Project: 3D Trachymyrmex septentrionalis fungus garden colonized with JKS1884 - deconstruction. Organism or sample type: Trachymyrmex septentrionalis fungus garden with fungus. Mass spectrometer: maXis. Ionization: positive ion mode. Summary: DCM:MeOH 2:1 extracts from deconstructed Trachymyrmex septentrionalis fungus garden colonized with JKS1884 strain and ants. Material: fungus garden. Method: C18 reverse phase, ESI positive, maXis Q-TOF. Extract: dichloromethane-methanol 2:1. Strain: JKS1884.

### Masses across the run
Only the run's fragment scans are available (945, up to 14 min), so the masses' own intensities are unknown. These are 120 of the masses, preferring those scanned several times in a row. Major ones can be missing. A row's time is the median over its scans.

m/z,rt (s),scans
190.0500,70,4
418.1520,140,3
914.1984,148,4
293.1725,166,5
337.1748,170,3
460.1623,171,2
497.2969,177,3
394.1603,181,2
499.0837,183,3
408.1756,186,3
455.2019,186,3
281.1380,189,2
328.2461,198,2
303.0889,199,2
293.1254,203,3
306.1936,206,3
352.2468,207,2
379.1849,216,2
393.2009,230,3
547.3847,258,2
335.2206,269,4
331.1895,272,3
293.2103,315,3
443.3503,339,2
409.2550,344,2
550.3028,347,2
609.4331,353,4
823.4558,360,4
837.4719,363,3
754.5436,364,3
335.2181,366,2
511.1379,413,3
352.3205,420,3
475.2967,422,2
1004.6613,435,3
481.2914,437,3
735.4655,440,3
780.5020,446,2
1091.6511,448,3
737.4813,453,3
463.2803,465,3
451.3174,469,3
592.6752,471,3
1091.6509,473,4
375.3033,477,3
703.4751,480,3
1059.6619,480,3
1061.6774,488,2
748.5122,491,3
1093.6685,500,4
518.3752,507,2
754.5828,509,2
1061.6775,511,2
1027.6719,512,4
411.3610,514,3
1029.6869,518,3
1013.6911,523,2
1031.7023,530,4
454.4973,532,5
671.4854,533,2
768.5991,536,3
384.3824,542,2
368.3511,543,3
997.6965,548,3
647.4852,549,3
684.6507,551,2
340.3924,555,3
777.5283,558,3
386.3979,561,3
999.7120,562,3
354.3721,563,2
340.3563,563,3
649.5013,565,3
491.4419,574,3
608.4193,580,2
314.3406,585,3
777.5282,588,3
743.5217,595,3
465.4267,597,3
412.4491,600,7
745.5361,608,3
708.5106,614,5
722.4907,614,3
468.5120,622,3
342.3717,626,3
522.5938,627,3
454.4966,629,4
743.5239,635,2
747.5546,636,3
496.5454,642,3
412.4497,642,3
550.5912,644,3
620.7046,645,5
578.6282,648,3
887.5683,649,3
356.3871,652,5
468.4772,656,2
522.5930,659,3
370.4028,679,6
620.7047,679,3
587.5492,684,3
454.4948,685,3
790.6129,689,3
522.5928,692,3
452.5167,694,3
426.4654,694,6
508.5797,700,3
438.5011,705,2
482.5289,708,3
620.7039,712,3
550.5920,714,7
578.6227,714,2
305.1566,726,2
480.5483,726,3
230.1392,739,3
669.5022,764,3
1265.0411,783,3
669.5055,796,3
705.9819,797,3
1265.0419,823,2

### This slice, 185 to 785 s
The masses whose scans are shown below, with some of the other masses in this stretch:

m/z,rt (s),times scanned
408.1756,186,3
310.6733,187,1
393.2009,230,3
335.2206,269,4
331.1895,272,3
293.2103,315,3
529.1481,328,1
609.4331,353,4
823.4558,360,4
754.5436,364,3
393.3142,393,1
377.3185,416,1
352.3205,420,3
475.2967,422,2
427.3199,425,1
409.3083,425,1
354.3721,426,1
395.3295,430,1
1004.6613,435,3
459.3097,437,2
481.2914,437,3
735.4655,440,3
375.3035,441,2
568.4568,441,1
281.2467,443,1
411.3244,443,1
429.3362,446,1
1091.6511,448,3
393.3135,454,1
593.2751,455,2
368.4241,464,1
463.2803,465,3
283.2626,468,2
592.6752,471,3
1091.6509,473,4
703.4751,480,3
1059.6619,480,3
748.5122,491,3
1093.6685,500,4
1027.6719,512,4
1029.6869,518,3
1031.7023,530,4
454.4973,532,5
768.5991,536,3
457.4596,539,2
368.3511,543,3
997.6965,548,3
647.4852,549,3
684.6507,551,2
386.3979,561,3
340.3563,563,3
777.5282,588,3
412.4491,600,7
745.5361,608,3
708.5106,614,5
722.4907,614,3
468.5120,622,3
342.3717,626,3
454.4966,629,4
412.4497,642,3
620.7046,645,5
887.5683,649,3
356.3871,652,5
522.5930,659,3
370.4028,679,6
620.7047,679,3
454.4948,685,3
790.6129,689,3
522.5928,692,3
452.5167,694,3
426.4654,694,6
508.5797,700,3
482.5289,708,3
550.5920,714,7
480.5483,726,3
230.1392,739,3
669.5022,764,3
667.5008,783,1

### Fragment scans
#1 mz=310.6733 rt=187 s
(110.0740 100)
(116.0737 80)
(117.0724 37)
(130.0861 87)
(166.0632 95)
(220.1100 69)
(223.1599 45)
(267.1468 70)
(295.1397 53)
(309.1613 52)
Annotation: Not annotated.

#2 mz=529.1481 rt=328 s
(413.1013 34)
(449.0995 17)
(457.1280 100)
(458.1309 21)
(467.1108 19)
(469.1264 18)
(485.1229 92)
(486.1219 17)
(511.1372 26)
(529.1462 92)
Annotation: Candidate ion formulas, none certain: C22H29N2O11S+ 0.49.

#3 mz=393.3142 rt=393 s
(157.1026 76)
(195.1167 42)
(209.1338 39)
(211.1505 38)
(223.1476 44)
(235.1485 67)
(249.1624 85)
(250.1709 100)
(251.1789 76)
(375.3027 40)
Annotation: Tentative composition C28H41O+. Confidence 0.86.
Peak assignments: 195.1167 C15H15+; 209.1338 C16H17+; 223.1476 C17H19+; 235.1485 C18H19+; 250.1709 C19H22+•; 251.1789 C19H23+

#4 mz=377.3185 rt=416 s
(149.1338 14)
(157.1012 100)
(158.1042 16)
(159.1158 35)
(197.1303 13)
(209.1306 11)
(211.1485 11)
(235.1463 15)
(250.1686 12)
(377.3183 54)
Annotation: By mass alone: 157.1012 C12H13+.

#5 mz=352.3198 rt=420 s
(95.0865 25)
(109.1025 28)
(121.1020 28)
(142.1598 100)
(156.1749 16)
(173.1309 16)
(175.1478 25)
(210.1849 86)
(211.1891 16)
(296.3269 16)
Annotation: Tentative composition C22H42NO2+. Confidence 0.87.
Ranked candidates: CC(C)(C)C(=O)CCCCCCCC(=O)N1CCC(C(C)(C)C)CC1 as [M+H]+ (0.14); CCOC(=O)CC(C)CCC1(C)C(C)CCC2(C)C(C)=CCCC21 as [M+NH4]+ (0.06); CCOC(=O)CC(C)CCC1=C(C)CCC2C(C)(C)CCCC12C as [M+NH4]+ (0.05); C=C1CCCC2C1(C)CCC(C)C2(C)CCC(C)CC(=O)OCC as [M+NH4]+ (0.04); not listed (0.71)
Peak assignments: 95.0865 C7H11+; 121.1020 C9H13+; 142.1598 C9H20N+; 156.1749 C10H22N+; 175.1478 C13H19+; 210.1849 C13H24NO+

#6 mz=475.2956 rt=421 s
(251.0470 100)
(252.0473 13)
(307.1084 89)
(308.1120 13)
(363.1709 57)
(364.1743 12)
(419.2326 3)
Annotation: C28H44O4P+; most likely C28H43O4P as [M+H]+. No structure assigned. Confidence 0.90.
Peak assignments: 251.0470 C12H12O4P+; 307.1084 C16H20O4P+; 363.1709 C20H28O4P+

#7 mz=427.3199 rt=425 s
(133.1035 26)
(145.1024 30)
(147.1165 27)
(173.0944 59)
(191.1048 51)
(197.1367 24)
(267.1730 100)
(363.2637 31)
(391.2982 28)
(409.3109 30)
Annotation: Composition C28H43O3+; not identified further. A better scan would help confirm this.

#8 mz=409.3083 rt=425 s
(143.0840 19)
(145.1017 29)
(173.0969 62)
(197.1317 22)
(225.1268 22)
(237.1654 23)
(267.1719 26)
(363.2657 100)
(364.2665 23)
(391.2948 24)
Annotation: Tentative composition C28H41O2+. A better scan would help confirm this.

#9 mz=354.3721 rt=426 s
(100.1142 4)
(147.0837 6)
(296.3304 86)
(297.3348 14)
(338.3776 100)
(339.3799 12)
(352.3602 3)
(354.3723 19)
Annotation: Candidate ion formulas, none certain: C23H48NO+ 0.64. Top candidate: [M+H]+ of C23H47NO.

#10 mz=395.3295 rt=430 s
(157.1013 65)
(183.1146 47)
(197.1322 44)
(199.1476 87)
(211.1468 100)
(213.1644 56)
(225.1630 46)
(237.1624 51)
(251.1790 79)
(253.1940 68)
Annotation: Composition C28H43O+; not identified further.

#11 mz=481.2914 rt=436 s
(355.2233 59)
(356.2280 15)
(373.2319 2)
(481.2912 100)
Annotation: C28H42NaO5+; most likely C28H42O5 as [M+Na]+. No structure assigned. Confidence 0.79.
Peak assignments: 355.2233 C21H32NaO3+; 481.2912 C28H42NaO5+ (precursor)

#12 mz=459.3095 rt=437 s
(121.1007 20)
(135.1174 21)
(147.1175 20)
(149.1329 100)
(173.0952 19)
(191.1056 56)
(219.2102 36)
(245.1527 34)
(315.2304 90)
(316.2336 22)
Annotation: Elutes with scan 11, and together they fit one molecule, C28H42O5, as [M+Na]+ there and [M+H]+ here. The ion is then C28H43O5+.
Ranked candidates for C28H42O5 [M+H]+: Chaxine B, CC(C)C(C)C=CC(C)C1CCC2C(=CC(=O)OC3(C)CCC(O)CC3=O)C(=O)CCC21C (0.19); not listed (0.81)
Peak assignments: 121.1007 C9H13+; 135.1174 C10H15+; 147.1175 C11H15+; 149.1329 C11H17+; 219.2102 C16H27+; 245.1527 C16H21O2+

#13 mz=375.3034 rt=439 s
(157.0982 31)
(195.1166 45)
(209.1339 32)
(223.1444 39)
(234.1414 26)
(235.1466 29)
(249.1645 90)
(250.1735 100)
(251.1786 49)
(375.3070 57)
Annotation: Tentative composition C28H39+. Confidence 0.77.
Peak assignments: 195.1166 C15H15+; 209.1339 C16H17+; 234.1414 C18H18+•; 249.1645 C19H21+; 250.1735 C19H22+•; 375.3070 C28H39+ (precursor)

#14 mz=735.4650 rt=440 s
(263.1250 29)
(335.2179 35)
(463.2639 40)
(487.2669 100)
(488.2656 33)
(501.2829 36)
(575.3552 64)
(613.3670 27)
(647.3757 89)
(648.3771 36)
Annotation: Tentative composition C39H68NaO11+. Confidence 0.51.
Peak assignments: 263.1250 C13H20NaO4+; 487.2669 C26H40NaO7+; 501.2829 C27H42NaO7+; 575.3552 C31H52NaO8+; 647.3757 C34H56NaO10+

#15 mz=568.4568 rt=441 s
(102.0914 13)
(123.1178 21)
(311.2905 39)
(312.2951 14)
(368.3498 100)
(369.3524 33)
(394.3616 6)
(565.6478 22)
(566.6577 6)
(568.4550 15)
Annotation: Composition C33H62NO6+; not identified further. A better scan would help confirm this.

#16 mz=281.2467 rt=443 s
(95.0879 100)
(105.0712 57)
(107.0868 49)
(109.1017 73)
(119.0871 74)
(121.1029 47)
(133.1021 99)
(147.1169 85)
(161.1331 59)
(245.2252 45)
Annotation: Composition C18H33O2+; not identified further. This ion alone may not settle the call.

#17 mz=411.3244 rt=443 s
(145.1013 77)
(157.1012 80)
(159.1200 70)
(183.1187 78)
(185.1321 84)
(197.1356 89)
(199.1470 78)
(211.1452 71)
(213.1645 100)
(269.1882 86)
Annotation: Composition C28H43O2+; not identified further. A better scan would help confirm this.

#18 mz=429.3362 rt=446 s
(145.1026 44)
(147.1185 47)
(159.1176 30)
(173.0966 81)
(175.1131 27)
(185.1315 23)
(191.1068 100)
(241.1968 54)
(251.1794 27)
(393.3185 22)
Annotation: C28H45O3+; most likely C28H44O3 as [M+H]+. No structure assigned. Confidence 0.73.
Ranked candidates for C28H44O3 [M+H]+: Ergosterol peroxide, CC(C)C(C)C=CC(C)C1CCC2C1(C)CCC1C23C=CC2(CC(O)CCC12C)OO3 (0.24); 3beta,5alpha-dihydroxyergosta-7,22-dien-6-one, CC(C)C(C)C=CC(C)C1CCC2C3=CC(=O)C4(O)CC(O)CCC4(C)C3CCC21C (0.22); Ananstrep C, CC(C)C(C)C=CC(C)C1CCC2C3=C(CCC21C)C1(C)CCC(O)CC12OC2C3O (0.07); not listed (0.47)
Peak assignments: 159.1176 C12H15+; 173.0966 C12H13O+; 191.1068 C12H15O2+; 241.1968 C18H25+

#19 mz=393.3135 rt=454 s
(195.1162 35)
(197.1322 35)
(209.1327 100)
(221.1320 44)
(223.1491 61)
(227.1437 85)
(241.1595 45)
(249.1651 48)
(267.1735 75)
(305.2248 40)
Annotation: Tentative composition C28H41O+. Confidence 0.80.
Peak assignments: 195.1162 C15H15+; 197.1322 C15H17+; 209.1327 C16H17+; 221.1320 C17H17+; 223.1491 C17H19+; 227.1437 C16H19O+; 241.1595 C17H21O+; 249.1651 C19H21+; 267.1735 C19H23O+

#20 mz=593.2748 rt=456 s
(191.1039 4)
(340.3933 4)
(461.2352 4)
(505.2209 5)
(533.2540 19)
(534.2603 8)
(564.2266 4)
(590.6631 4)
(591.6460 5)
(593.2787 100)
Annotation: Losses from the precursor: C2H4O2 to 533.2540, C5H8O4 to 461.2352.

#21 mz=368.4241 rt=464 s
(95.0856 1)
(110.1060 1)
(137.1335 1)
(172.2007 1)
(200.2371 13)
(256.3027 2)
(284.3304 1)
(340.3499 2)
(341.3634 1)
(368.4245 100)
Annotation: Tentative composition C25H54N+. Confidence 0.84.
Ranked candidates: N-dodecyl-N-methyldodecan-1-amine, CCCCCCCCCCCCN(C)CCCCCCCCCCCC as [M+H]+ (0.16); heptyl(trihexyl)azanium, CCCCCCC[N+](CCCCCC)(CCCCCC)CCCCCC as [M]+ (0.05); methyltrioctylammonium, CCCCCCCC[N+](C)(CCCCCCCC)CCCCCCCC as [M]+ (0.04); not listed (0.75)
Peak assignments: 200.2371 C13H30N+; 284.3304 C19H42N+; 368.4245 C25H54N+ (precursor)

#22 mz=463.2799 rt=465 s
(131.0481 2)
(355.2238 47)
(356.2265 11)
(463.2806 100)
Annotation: C28H40NaO4+; most likely C28H40O4 as [M+Na]+. No structure assigned. Confidence 0.76.
Ranked candidates for C28H40O4 [M+Na]+: Jiangxienone, CC(C)C(C)C=CC(C)C1CCC2C(=CC(=O)OC3(C)CCC=CC3=O)C(=O)CCC21C (0.48); not listed (0.52)
Peak assignments: 355.2238 C21H32NaO3+; 463.2806 C28H40NaO4+ (precursor)

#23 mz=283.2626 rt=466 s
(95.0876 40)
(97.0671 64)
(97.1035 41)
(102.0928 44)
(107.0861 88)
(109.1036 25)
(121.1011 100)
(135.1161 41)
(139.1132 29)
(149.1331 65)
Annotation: Composition C18H35O2+; not identified further. A better scan would help confirm this. Much of the strong signal is not assigned to this ion.

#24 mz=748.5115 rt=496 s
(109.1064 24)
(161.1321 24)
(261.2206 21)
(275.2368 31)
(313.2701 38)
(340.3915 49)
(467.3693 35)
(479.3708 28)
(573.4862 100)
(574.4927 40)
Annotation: Tentative composition C39H75NO10P+. A better scan would help confirm this.

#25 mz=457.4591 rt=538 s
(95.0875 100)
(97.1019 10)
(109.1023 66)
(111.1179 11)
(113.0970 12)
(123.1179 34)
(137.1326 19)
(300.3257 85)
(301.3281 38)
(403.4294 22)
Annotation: Tentative composition C29H61O3+. A better scan would help confirm this. Much of the strong signal is not assigned to this ion.

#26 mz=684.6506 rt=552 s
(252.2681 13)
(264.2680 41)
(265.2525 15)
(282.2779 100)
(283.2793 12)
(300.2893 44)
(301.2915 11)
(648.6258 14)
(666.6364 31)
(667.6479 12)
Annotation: Composition C42H86NO5+; not identified further.

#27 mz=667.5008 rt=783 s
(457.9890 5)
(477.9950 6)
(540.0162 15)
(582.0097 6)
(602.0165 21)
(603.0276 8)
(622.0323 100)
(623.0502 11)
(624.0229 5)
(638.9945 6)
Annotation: Tentative composition C34H72N2O8P+. Much of the strong signal is not assigned to this ion.

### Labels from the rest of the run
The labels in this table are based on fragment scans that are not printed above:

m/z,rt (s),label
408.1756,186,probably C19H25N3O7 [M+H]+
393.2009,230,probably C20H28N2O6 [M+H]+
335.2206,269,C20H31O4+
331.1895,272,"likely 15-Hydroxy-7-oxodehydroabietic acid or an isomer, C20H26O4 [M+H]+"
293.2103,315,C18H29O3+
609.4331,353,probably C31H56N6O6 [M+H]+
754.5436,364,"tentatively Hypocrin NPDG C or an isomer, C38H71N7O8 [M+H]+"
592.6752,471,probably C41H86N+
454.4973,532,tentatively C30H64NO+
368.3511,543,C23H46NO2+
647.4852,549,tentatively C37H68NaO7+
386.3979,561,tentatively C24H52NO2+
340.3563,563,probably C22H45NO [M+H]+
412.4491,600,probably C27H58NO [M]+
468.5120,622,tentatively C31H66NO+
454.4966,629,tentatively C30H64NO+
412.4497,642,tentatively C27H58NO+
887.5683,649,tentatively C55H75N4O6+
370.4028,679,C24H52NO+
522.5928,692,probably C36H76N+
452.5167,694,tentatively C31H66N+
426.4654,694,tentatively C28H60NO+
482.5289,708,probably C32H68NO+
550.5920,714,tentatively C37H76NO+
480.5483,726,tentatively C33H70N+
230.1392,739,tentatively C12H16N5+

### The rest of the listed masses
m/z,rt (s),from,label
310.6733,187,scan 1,unknown
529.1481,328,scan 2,unknown
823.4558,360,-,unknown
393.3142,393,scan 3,tentatively C28H41O+
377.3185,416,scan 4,unknown
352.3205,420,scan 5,tentatively C22H42NO2+
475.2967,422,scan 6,probably C28H43O4P [M+H]+
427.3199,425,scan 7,probably C28H43O3+
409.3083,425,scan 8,tentatively C28H41O2+
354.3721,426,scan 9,unknown
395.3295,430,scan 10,probably C28H43O+
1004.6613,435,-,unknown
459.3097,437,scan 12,probably C28H42O5 [M+H]+
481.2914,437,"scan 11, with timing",probably [M+Na]+ of the molecule that gives 459.3097 (C28H42O5)
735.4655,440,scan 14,tentatively C39H68NaO11+
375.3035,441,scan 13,tentatively C28H39+
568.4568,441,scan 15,probably C33H62NO6+
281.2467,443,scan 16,probably C18H33O2+
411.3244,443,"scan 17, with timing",probably [M+H-H2O]+ of the molecule that gives 429.3362 (C28H44O3)
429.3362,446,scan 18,probably C28H44O3 [M+H]+
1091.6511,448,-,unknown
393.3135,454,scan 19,tentatively C28H41O+
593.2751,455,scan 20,unknown
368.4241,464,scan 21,tentatively C25H54N+
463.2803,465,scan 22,probably C28H40O4 [M+Na]+
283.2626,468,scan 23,probably C18H35O2+ (the spectrum may be mixed)
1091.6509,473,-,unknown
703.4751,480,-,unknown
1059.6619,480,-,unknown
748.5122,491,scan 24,tentatively C39H75NO10P+
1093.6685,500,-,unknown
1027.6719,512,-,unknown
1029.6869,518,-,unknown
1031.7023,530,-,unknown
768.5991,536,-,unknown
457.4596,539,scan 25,tentatively C29H61O3+ (the spectrum may be mixed)
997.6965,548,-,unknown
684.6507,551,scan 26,probably C42H86NO5+
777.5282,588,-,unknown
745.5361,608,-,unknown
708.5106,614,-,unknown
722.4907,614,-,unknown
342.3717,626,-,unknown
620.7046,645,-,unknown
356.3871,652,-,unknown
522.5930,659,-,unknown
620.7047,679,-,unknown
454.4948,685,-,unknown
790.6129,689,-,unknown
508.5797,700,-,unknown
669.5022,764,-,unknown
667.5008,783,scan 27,tentatively C34H72N2O8P+ (the spectrum may be mixed)

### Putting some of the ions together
- At 437 s, 2 masses probably come from one molecule, C28H42O5: 459.3097 [M+H]+ and 481.2914 [M+Na]+.
- At 446 s, 2 masses probably come from one molecule, C28H44O3: 429.3362 [M+H]+ and 411.3244 [M+H-H2O]+.